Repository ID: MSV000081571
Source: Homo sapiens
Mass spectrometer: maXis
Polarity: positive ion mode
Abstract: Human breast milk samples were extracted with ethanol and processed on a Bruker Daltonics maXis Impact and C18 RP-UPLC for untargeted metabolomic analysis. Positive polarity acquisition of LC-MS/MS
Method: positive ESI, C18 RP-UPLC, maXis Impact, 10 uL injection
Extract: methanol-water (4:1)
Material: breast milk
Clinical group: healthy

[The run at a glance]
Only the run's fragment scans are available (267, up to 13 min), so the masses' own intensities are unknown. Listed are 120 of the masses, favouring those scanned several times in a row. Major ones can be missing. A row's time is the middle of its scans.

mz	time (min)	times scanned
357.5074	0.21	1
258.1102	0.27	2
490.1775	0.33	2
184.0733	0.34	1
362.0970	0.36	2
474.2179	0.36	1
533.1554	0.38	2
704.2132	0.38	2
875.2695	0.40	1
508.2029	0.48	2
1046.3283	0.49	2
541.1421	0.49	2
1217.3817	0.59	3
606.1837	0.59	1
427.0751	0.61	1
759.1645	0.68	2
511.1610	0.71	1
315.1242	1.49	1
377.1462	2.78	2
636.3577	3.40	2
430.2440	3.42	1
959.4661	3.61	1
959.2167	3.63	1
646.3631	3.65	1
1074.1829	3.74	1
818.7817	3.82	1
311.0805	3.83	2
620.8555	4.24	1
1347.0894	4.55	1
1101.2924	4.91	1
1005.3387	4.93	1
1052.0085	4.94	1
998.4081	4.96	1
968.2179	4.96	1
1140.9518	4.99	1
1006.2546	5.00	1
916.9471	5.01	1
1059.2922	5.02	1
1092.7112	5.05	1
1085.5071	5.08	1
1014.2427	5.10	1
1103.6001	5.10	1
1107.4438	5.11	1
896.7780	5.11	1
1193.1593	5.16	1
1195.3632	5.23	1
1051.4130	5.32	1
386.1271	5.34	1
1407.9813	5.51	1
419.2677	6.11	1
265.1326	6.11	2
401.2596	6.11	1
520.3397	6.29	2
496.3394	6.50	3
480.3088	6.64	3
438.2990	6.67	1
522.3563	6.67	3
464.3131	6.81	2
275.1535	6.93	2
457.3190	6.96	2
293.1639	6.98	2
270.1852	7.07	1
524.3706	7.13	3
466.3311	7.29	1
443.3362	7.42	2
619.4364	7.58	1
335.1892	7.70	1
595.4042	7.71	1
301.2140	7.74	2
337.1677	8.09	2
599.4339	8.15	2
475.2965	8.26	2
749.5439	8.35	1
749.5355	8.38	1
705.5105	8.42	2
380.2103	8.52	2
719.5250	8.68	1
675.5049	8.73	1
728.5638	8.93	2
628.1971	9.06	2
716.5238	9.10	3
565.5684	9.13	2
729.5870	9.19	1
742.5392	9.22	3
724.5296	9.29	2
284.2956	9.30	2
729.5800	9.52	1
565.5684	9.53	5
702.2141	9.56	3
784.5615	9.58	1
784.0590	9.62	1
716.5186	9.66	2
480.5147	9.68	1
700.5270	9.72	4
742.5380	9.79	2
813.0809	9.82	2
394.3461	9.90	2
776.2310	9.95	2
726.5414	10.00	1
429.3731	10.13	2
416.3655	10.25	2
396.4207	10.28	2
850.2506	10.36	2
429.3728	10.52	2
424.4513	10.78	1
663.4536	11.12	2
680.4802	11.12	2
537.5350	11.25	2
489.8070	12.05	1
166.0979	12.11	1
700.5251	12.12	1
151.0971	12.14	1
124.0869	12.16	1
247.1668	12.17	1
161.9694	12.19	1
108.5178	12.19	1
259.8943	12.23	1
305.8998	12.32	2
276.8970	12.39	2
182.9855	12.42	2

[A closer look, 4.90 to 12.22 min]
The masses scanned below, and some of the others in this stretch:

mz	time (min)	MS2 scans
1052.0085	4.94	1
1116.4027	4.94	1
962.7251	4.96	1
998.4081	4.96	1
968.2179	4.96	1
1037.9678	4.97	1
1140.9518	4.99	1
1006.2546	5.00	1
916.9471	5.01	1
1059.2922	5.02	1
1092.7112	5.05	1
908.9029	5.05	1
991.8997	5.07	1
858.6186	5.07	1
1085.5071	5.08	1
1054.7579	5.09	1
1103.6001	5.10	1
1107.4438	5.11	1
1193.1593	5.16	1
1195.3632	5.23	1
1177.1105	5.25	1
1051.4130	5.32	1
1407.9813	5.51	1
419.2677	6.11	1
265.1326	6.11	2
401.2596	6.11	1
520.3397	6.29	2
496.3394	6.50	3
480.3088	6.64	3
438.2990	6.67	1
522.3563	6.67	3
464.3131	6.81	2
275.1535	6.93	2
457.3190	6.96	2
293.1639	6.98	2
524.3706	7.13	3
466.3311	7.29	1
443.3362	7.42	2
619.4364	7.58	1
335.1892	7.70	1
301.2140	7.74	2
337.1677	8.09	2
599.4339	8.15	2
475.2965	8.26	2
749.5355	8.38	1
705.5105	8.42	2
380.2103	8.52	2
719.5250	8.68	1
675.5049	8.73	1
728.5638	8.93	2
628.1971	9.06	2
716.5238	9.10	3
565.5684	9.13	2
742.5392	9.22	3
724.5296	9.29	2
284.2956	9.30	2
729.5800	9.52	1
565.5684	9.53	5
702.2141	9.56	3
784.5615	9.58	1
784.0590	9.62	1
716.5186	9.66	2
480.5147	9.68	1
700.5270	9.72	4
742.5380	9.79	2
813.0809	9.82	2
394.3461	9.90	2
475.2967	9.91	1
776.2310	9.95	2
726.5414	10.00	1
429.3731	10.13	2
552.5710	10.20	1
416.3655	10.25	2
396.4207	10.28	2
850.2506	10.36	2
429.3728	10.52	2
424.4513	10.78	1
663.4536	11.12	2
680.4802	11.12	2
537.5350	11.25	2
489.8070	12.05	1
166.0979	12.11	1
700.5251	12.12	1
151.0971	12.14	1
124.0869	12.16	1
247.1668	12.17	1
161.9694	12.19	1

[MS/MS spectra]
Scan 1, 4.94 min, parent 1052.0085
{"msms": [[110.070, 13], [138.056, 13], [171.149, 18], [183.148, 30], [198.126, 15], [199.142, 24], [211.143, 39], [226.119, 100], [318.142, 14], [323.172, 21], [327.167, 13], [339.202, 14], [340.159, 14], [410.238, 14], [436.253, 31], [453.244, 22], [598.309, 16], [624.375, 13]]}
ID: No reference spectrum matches. Formula: undetermined. Small ions: 138.056 C7H8NO2+.

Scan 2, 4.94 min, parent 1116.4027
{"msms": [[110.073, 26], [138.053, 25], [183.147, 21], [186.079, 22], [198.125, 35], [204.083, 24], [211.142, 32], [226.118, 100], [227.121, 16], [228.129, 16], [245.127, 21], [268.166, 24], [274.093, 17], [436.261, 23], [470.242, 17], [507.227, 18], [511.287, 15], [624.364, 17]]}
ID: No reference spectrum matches. Formula: undetermined.

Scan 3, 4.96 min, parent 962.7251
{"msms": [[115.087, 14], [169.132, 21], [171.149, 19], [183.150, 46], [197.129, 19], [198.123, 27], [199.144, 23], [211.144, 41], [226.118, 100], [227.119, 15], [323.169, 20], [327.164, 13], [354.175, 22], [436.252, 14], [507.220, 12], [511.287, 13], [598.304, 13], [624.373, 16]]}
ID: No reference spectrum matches. Formula: undetermined. Small ions: 115.087 C5H11N2O+.

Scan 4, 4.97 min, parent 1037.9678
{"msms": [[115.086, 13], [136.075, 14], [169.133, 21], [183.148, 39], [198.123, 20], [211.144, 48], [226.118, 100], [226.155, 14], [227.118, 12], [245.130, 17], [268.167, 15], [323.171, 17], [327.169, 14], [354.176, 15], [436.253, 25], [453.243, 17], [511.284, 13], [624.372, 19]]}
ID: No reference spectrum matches. Formula: undetermined. Small ions: 115.086 C5H11N2O+.

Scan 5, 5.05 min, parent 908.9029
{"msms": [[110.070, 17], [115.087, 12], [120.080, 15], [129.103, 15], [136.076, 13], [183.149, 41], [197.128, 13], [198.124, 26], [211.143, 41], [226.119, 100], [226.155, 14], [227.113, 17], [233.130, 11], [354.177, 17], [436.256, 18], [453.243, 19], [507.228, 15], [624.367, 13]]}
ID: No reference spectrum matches. Formula: undetermined. Small ions: 129.103 C6H13N2O+, 115.087 C5H11N2O+.

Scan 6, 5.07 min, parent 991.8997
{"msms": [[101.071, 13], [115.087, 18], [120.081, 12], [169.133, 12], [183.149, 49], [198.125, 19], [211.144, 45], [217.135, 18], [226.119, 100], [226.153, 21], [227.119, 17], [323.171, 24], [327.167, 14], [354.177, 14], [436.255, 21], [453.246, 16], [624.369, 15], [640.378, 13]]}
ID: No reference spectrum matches. Formula: undetermined. Small ions: 120.081 C8H10N+, 115.087 C5H11N2O+, 101.071 C4H9N2O+.

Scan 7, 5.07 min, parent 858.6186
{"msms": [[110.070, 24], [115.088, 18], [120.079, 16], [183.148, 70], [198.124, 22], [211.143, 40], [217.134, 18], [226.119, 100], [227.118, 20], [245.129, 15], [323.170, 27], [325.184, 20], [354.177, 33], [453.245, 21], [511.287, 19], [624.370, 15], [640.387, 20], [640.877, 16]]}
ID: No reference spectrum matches. Formula: undetermined. Small ions: 115.088 C5H11N2O+.

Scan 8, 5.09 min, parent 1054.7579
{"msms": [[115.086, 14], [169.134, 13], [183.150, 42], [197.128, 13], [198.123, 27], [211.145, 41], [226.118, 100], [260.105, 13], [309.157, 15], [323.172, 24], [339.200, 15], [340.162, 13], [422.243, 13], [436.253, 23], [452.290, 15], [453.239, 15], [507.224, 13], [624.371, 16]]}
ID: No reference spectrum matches. Formula: undetermined. Small ions: 115.086 C5H11N2O+.

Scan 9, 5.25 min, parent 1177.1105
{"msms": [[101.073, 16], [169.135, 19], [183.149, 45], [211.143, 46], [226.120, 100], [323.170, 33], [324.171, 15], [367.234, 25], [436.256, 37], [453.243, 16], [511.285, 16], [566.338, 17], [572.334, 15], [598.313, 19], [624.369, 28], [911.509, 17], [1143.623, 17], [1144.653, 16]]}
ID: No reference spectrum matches. Formula: undetermined. Small ions: 169.135 C9H17N2O+.

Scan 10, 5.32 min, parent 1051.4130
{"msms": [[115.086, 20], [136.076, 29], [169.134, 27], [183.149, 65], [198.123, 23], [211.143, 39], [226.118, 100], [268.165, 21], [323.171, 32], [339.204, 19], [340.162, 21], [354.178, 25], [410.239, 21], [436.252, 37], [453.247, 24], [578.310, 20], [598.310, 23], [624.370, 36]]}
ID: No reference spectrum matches. Formula: undetermined. Small ions: 169.134 C9H17N2O+, 136.076 C8H10NO+, 115.086 C5H11N2O+. Often a marker: 136.076 (tyrosine immonium); isomers are possible.

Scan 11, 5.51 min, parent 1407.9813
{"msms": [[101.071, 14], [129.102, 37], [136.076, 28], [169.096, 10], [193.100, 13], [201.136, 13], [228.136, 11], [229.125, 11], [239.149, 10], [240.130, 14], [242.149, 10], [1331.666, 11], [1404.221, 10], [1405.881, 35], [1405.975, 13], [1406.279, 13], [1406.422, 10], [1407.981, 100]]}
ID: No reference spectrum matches. Formula: undetermined. Small ions: 136.076 C8H10NO+, 101.071 C4H9N2O+. Often a marker: 136.076 (tyrosine immonium); isomers are possible.

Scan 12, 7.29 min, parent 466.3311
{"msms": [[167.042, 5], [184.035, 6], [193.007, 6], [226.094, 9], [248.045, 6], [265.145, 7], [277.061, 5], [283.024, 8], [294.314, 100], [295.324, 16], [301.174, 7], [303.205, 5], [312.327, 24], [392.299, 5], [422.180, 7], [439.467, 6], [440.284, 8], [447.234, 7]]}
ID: The ion is C23H49NO6P+. A better scan would help confirm this.

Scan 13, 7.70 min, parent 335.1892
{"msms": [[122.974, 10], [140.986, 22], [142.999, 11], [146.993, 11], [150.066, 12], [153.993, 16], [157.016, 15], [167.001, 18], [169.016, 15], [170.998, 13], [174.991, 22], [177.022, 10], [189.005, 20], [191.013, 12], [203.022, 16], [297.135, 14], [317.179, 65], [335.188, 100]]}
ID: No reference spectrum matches. Formula: undetermined. Precursor loses H2O to 317.179.

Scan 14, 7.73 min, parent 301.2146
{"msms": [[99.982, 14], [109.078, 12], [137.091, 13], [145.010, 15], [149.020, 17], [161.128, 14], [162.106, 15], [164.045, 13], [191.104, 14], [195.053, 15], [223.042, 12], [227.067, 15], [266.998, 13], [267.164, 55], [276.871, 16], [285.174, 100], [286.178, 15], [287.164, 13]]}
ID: Ion formula probably C20H29O2+. A better scan would help confirm this. Some main peaks are unassigned, so the spectrum may be mixed.

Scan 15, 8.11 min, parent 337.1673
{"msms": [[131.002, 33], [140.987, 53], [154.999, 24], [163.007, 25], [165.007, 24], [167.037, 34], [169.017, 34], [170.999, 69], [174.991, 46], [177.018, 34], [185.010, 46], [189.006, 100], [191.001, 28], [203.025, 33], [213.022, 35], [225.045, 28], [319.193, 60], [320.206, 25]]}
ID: Reads as metal adduct ion. A better scan would help confirm this.

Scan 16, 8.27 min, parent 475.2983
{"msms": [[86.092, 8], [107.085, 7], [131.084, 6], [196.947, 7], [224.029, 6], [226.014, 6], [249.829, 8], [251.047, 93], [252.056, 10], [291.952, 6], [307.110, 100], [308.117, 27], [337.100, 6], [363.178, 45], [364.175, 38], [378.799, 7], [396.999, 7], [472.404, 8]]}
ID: C28H44O4P+; most likely C28H43O4P as [M+H]+. No structure assigned. Likely class: Organic phosphoric acids and derivatives. A better scan would help confirm this.
Structure candidates for C28H43O4P [M+H]+, most likely first:
  bis(2,4-ditert-butylphenyl) hydrogen phosphate, CC(C)(C)c1ccc(OP(=O)(O)Oc2ccc(C(C)(C)C)cc2C(C)(C)C)c(C(C)(C)C)c1 (0.47)
  other (0.53)
Assigned peaks:
  m/z 107.085 C8H11+
  m/z 251.047 C12H12O4P+
  m/z 307.110 C16H20O4P+
  m/z 308.117 C16H21O4P+•

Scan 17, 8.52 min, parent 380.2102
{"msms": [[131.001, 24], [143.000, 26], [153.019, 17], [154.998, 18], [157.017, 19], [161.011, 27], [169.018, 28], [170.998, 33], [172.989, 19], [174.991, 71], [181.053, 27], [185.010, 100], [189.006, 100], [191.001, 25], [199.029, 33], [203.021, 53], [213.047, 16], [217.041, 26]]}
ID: Reads as metal adduct ion.

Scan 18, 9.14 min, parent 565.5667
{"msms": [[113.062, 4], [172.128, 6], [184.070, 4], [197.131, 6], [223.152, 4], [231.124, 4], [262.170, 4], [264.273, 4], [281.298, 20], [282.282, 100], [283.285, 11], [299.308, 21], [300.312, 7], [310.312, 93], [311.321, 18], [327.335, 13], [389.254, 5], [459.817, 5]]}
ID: The ion is C36H73N2O2+. A better scan would help confirm this.

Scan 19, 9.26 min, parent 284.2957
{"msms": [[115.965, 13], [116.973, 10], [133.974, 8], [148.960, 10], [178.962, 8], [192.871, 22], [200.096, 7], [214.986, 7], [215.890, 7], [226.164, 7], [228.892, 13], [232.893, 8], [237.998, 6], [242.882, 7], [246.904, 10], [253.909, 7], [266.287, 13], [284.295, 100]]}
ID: Ion formula probably C18H38NO+. A better scan would help confirm this.

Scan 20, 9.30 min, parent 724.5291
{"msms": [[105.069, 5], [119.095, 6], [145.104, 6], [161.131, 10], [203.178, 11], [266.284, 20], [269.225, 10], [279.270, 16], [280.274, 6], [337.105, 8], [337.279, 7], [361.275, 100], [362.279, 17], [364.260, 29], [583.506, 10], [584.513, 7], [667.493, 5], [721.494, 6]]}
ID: C41H75NO7P+; most likely C41H74NO7P as [M+H]+. No structure assigned. Likely class: Glycerophospholipids. A better scan would help confirm this.
Assigned peaks:
  m/z 105.069 C8H9+
  m/z 266.284 C18H36N+
  m/z 279.270 C19H35O+
  m/z 361.275 C23H37O3+
  m/z 364.260 C18H39NO4P+

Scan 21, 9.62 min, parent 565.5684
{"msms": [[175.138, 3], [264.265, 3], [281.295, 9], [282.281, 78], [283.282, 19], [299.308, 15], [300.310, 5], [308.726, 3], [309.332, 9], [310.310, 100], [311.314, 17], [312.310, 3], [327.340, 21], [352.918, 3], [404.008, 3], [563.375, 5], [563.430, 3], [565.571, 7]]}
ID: Ion formula probably C36H73N2O2+. The call may need more than this one scan.
Structure candidates for C36H72N2O2 [M+H]+, most likely first:
  N-[2-(hexadecanoylamino)ethyl]octadecanamide, CCCCCCCCCCCCCCCCCC(=O)NCCNC(=O)CCCCCCCCCCCCCCC (0.10)
  CCCCCCCCCCCCCCCC(=O)NCCN(CC)C(=O)CCCCCCCCCCCCCCC (in silico) (0.04)
  other (0.86)
Assigned peaks:
  m/z 281.295 C18H37N2+
  m/z 282.281 C18H36NO+
  m/z 299.308 C18H39N2O+
  m/z 310.310 C20H40NO+
  m/z 565.571 C36H73N2O2+ (precursor)

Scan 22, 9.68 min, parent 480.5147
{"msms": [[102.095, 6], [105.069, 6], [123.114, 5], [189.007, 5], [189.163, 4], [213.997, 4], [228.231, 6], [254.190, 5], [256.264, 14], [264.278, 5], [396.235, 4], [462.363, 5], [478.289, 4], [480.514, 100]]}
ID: Ion formula probably C32H66NO+. A better scan would help confirm this.

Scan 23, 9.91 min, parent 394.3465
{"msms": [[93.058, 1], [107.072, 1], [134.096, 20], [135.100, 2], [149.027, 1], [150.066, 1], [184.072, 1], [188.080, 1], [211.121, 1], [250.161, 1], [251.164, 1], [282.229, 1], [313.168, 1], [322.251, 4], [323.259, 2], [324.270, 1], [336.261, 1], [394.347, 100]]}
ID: Ion formula probably C28H44N+. A better scan would help confirm this.

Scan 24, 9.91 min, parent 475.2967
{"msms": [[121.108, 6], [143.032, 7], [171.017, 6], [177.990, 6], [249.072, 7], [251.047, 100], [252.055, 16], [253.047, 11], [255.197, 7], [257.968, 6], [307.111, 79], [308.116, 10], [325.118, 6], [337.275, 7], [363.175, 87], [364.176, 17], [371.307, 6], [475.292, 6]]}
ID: [M+H]+ of C28H43O4P; best candidate, uncertain: bis(2,4-ditert-butylphenyl) hydrogen phosphate, CC(C)(C)c1ccc(OP(=O)(O)Oc2ccc(C(C)(C)C)cc2C(C)(C)C)c(C(C)(C)C)c1. Likely class: Organic phosphoric acids and derivatives. A better scan would help confirm this.
Structure candidates for C28H43O4P [M+H]+, most likely first:
  bis(2,4-ditert-butylphenyl) hydrogen phosphate, CC(C)(C)c1ccc(OP(=O)(O)Oc2ccc(C(C)(C)C)cc2C(C)(C)C)c(C(C)(C)C)c1 (0.54)
  other (0.46)
Assigned peaks:
  m/z 251.047 C12H12O4P+
  m/z 252.055 C12H13O4P+•
  m/z 307.111 C16H20O4P+

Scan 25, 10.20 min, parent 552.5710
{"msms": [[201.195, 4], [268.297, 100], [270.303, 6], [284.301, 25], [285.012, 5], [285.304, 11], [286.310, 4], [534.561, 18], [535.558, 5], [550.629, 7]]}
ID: Ion formula probably C36H74NO2+. A better scan would help confirm this.

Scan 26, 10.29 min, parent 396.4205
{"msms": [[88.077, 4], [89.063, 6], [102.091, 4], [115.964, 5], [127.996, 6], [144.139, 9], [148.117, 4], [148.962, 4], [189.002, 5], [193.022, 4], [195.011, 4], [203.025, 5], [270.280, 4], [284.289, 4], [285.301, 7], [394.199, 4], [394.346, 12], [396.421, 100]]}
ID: Ion formula probably C26H54NO+. A better scan would help confirm this.

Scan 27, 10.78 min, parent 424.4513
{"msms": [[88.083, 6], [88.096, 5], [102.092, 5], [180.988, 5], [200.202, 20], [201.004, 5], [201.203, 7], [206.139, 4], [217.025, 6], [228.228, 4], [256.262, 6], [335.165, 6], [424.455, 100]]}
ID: [M+H]+ of C28H57NO; a weak lead is N-hexadecyldodecanamide, CCCCCCCCCCCCCCCCNC(=O)CCCCCCCCCCC or something close to it.

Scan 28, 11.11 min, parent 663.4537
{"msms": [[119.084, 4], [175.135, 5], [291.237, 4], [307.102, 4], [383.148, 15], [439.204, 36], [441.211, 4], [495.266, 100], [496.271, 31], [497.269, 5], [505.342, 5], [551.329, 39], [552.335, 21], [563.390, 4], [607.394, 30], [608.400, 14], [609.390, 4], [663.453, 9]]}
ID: Tris(2,4-di-tert-butylphenyl)phosphate, C42H63O4P, [M+H]+, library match (level 2). SMILES CC(C)(C)c1ccc(OP(=O)(Oc2ccc(C(C)(C)C)cc2C(C)(C)C)Oc2ccc(C(C)(C)C)cc2C(C)(C)C)c(C(C)(C)C)c1.
Assigned peaks:
  m/z 439.204 C26H32O4P+
  m/z 495.266 C30H40O4P+
  m/z 551.329 C34H48O4P+
  m/z 552.335 C34H49O4P+•
  m/z 607.394 C38H56O4P+
  m/z 608.400 C38H57O4P+•
  m/z 663.453 C42H64O4P+ (precursor)

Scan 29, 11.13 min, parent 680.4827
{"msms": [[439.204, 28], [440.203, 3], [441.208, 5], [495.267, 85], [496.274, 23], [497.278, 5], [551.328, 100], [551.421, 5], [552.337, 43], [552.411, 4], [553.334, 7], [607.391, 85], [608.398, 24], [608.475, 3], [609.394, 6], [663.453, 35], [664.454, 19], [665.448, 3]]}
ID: Comes out with scan 28, and together they fit one molecule, C42H63O4P, as [M+H]+ there and [M+NH4]+ here. [M+NH4]+ of C42H63O4P, probably Tris(2,4-di-tert-butylphenyl)phosphate, CC(C)(C)c1ccc(OP(=O)(Oc2ccc(C(C)(C)C)cc2C(C)(C)C)Oc2ccc(C(C)(C)C)cc2C(C)(C)C)c(C(C)(C)C)c1.
Structure candidates for C42H63O4P [M+NH4]+, most likely first:
  Tris(2,4-di-tert-butylphenyl)phosphate, CC(C)(C)c1ccc(OP(=O)(Oc2ccc(C(C)(C)C)cc2C(C)(C)C)Oc2ccc(C(C)(C)C)cc2C(C)(C)C)c(C(C)(C)C)c1 (0.80)
  other (0.20)
Assigned peaks:
  m/z 439.204 C26H32O4P+
  m/z 495.267 C30H40O4P+
  m/z 496.274 C30H41O4P+•
  m/z 551.328 C34H48O4P+
  m/z 551.421 C33H60O4P+
  m/z 552.337 C34H49O4P+•
  m/z 607.391 C38H56O4P+
  m/z 608.398 C38H57O4P+•
  m/z 663.453 C42H64O4P+

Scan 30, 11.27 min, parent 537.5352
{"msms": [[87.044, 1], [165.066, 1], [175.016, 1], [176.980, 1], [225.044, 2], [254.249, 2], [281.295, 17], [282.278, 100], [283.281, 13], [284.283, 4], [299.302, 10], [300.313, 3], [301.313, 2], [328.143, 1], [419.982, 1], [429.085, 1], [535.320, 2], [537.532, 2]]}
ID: [M+H]+ of C34H68N2O2; a weak lead is N-[2-(hexadecanoylamino)ethyl]hexadecanamide, CCCCCCCCCCCCCCCC(=O)NCCNC(=O)CCCCCCCCCCCCCCC or something close to it. Likely class: Fatty Acyls.
Assigned peaks:
  m/z 281.295 C18H37N2+
  m/z 282.278 C18H36NO+
  m/z 537.532 C34H69N2O2+ (precursor)

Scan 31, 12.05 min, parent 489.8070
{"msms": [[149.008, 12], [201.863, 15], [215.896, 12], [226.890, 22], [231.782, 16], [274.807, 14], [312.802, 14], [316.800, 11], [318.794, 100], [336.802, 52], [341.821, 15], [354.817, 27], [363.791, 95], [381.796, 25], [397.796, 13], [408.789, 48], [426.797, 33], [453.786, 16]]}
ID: Reads as inorganic or metal-containing ion. A better scan would help confirm this.

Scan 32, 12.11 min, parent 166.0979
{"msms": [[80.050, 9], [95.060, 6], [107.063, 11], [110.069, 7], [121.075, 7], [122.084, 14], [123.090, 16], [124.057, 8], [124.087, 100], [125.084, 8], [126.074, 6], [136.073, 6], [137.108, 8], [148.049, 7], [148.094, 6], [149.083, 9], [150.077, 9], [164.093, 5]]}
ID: C8H12N3O+; most likely C8H11N3O as [M+H]+. No structure assigned. A better scan would help confirm this.
Structure candidates for C8H11N3O [M+H]+, most likely first:
  CC(=O)Nc1nc(N)ccc1C (in silico) (0.05)
  CC(=O)Nc1ccc(C)c(N)n1 (in silico) (0.04)
  CC(=O)Nc1cc(C)cc(N)n1 (in silico) (0.03)
  other (0.88)
Assigned peaks:
  m/z 80.050 C5H6N+
  m/z 95.060 C5H7N2+
  m/z 121.075 C7H9N2+
  m/z 122.084 C7H10N2+•
  m/z 124.087 C6H10N3+

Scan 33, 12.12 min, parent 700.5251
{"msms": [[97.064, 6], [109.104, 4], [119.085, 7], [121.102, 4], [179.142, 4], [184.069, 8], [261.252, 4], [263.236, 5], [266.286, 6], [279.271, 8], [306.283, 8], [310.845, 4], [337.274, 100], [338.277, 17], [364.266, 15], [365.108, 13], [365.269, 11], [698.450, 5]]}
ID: The ion is C39H75NO7P+. Likely class: Glycerophospholipids. A better scan would help confirm this.
Assigned peaks:
  m/z 263.236 C18H31O+
  m/z 266.286 C18H36N+
  m/z 337.274 C21H37O3+
  m/z 364.266 C25H34NO+
  m/z 365.269 C22H37O4+

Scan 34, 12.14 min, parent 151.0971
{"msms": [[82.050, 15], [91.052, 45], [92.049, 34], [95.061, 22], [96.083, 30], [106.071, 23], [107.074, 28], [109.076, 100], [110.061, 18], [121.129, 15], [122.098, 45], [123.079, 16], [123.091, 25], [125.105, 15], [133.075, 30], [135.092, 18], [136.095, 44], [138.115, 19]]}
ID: Ion formula probably C6H15O4+. A better scan would help confirm this. Some main peaks are unassigned, so the spectrum may be mixed.

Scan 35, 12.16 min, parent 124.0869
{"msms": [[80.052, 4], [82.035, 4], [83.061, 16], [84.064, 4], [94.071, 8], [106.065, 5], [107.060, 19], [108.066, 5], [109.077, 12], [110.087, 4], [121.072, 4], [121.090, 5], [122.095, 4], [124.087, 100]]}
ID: The ion is C6H10N3+.

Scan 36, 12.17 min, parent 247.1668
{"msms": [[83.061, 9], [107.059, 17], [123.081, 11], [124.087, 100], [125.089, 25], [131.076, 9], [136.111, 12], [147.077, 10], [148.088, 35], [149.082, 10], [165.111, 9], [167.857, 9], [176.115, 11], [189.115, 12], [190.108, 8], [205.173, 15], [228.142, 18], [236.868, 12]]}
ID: The ion is C12H19N6+. A better scan would help confirm this.

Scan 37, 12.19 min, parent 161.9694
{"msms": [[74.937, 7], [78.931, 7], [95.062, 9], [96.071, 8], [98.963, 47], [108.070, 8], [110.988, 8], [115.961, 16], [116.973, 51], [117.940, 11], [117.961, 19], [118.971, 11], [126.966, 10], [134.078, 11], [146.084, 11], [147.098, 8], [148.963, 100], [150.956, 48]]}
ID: Reads as inorganic or metal-containing ion.

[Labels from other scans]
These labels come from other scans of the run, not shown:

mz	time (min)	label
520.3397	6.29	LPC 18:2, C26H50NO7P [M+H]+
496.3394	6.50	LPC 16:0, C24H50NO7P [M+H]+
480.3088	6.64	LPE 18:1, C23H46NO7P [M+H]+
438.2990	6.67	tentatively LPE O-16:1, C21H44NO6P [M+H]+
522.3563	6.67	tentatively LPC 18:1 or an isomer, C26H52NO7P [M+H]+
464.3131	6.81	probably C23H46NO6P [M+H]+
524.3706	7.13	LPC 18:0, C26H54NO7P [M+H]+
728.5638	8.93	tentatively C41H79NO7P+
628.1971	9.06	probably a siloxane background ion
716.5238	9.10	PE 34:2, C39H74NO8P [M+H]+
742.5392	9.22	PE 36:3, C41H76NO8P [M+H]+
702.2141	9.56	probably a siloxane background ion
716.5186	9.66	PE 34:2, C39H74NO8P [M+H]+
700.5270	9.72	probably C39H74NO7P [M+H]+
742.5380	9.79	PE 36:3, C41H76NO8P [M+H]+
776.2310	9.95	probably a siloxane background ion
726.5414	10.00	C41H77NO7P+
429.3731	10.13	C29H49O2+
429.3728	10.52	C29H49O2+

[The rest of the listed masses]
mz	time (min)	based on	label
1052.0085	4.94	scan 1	unassigned
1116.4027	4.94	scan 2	unassigned
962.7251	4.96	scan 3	unassigned
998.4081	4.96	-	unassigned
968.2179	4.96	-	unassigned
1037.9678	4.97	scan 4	unassigned
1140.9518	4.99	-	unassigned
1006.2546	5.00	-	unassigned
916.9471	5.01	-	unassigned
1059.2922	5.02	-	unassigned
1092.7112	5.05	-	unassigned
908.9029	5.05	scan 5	unassigned
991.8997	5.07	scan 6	unassigned
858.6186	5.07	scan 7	unassigned
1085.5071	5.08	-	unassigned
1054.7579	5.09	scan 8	unassigned
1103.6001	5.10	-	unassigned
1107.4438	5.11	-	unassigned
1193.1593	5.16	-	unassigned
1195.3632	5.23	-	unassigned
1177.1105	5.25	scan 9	unassigned
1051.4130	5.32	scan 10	unassigned
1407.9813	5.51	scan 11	unassigned
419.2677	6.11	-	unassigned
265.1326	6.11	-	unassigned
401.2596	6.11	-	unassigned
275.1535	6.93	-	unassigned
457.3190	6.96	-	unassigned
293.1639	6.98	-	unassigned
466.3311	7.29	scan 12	probably C23H49NO6P+
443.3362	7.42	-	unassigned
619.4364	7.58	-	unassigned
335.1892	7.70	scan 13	unassigned
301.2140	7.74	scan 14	tentatively C20H29O2+ (the spectrum may be mixed)
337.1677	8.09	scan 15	probably a metal adduct ion
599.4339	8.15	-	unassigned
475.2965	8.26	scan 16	probably C28H43O4P [M+H]+
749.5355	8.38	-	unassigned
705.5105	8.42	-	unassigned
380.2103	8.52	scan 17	probably a metal adduct ion
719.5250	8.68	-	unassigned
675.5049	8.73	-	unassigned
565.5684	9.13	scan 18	probably C36H73N2O2+
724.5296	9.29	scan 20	probably C41H74NO7P [M+H]+
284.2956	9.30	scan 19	tentatively C18H38NO+
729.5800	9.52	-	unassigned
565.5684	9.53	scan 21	tentatively C36H73N2O2+
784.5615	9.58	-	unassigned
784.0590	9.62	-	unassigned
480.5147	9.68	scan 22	tentatively C32H66NO+
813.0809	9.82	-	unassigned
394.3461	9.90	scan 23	tentatively C28H44N+
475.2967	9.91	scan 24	tentatively bis(2,4-ditert-butylphenyl) hydrogen phosphate, C28H43O4P [M+H]+, usually a lab contaminant
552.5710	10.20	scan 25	tentatively C36H74NO2+
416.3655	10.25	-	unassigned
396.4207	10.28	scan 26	tentatively C26H54NO+
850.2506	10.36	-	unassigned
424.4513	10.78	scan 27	tentatively N-hexadecyldodecanamide or an isomer, C28H57NO [M+H]+
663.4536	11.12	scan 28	putatively Tris(2,4-di-tert-butylphenyl)phosphate, C42H63O4P [M+H]+, usually a lab contaminant
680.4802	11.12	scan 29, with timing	probably [M+NH4]+ of the molecule that gives 663.4536 (putatively Tris(2,4-di-tert-butylphenyl)phosphate), usually a lab contaminant
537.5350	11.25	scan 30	tentatively N-[2-(hexadecanoylamino)ethyl]hexadecanamide or an isomer, C34H68N2O2 [M+H]+, usually a lab contaminant
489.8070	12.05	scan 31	probably an inorganic or metal-containing ion
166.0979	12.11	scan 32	probably C8H11N3O [M+H]+
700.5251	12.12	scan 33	probably C39H75NO7P+
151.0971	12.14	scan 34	tentatively C6H15O4+ (the spectrum may be mixed)
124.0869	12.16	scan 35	probably C6H10N3+
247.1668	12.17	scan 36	probably C12H19N6+
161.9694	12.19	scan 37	probably an inorganic or metal-containing ion

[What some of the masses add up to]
- At 11.12 min, 2 masses probably come from one molecule, putatively Tris(2,4-di-tert-butylphenyl)phosphate (C42H63O4P), usually a lab contaminant: 663.4536 [M+H]+ and 680.4802 [M+NH4]+.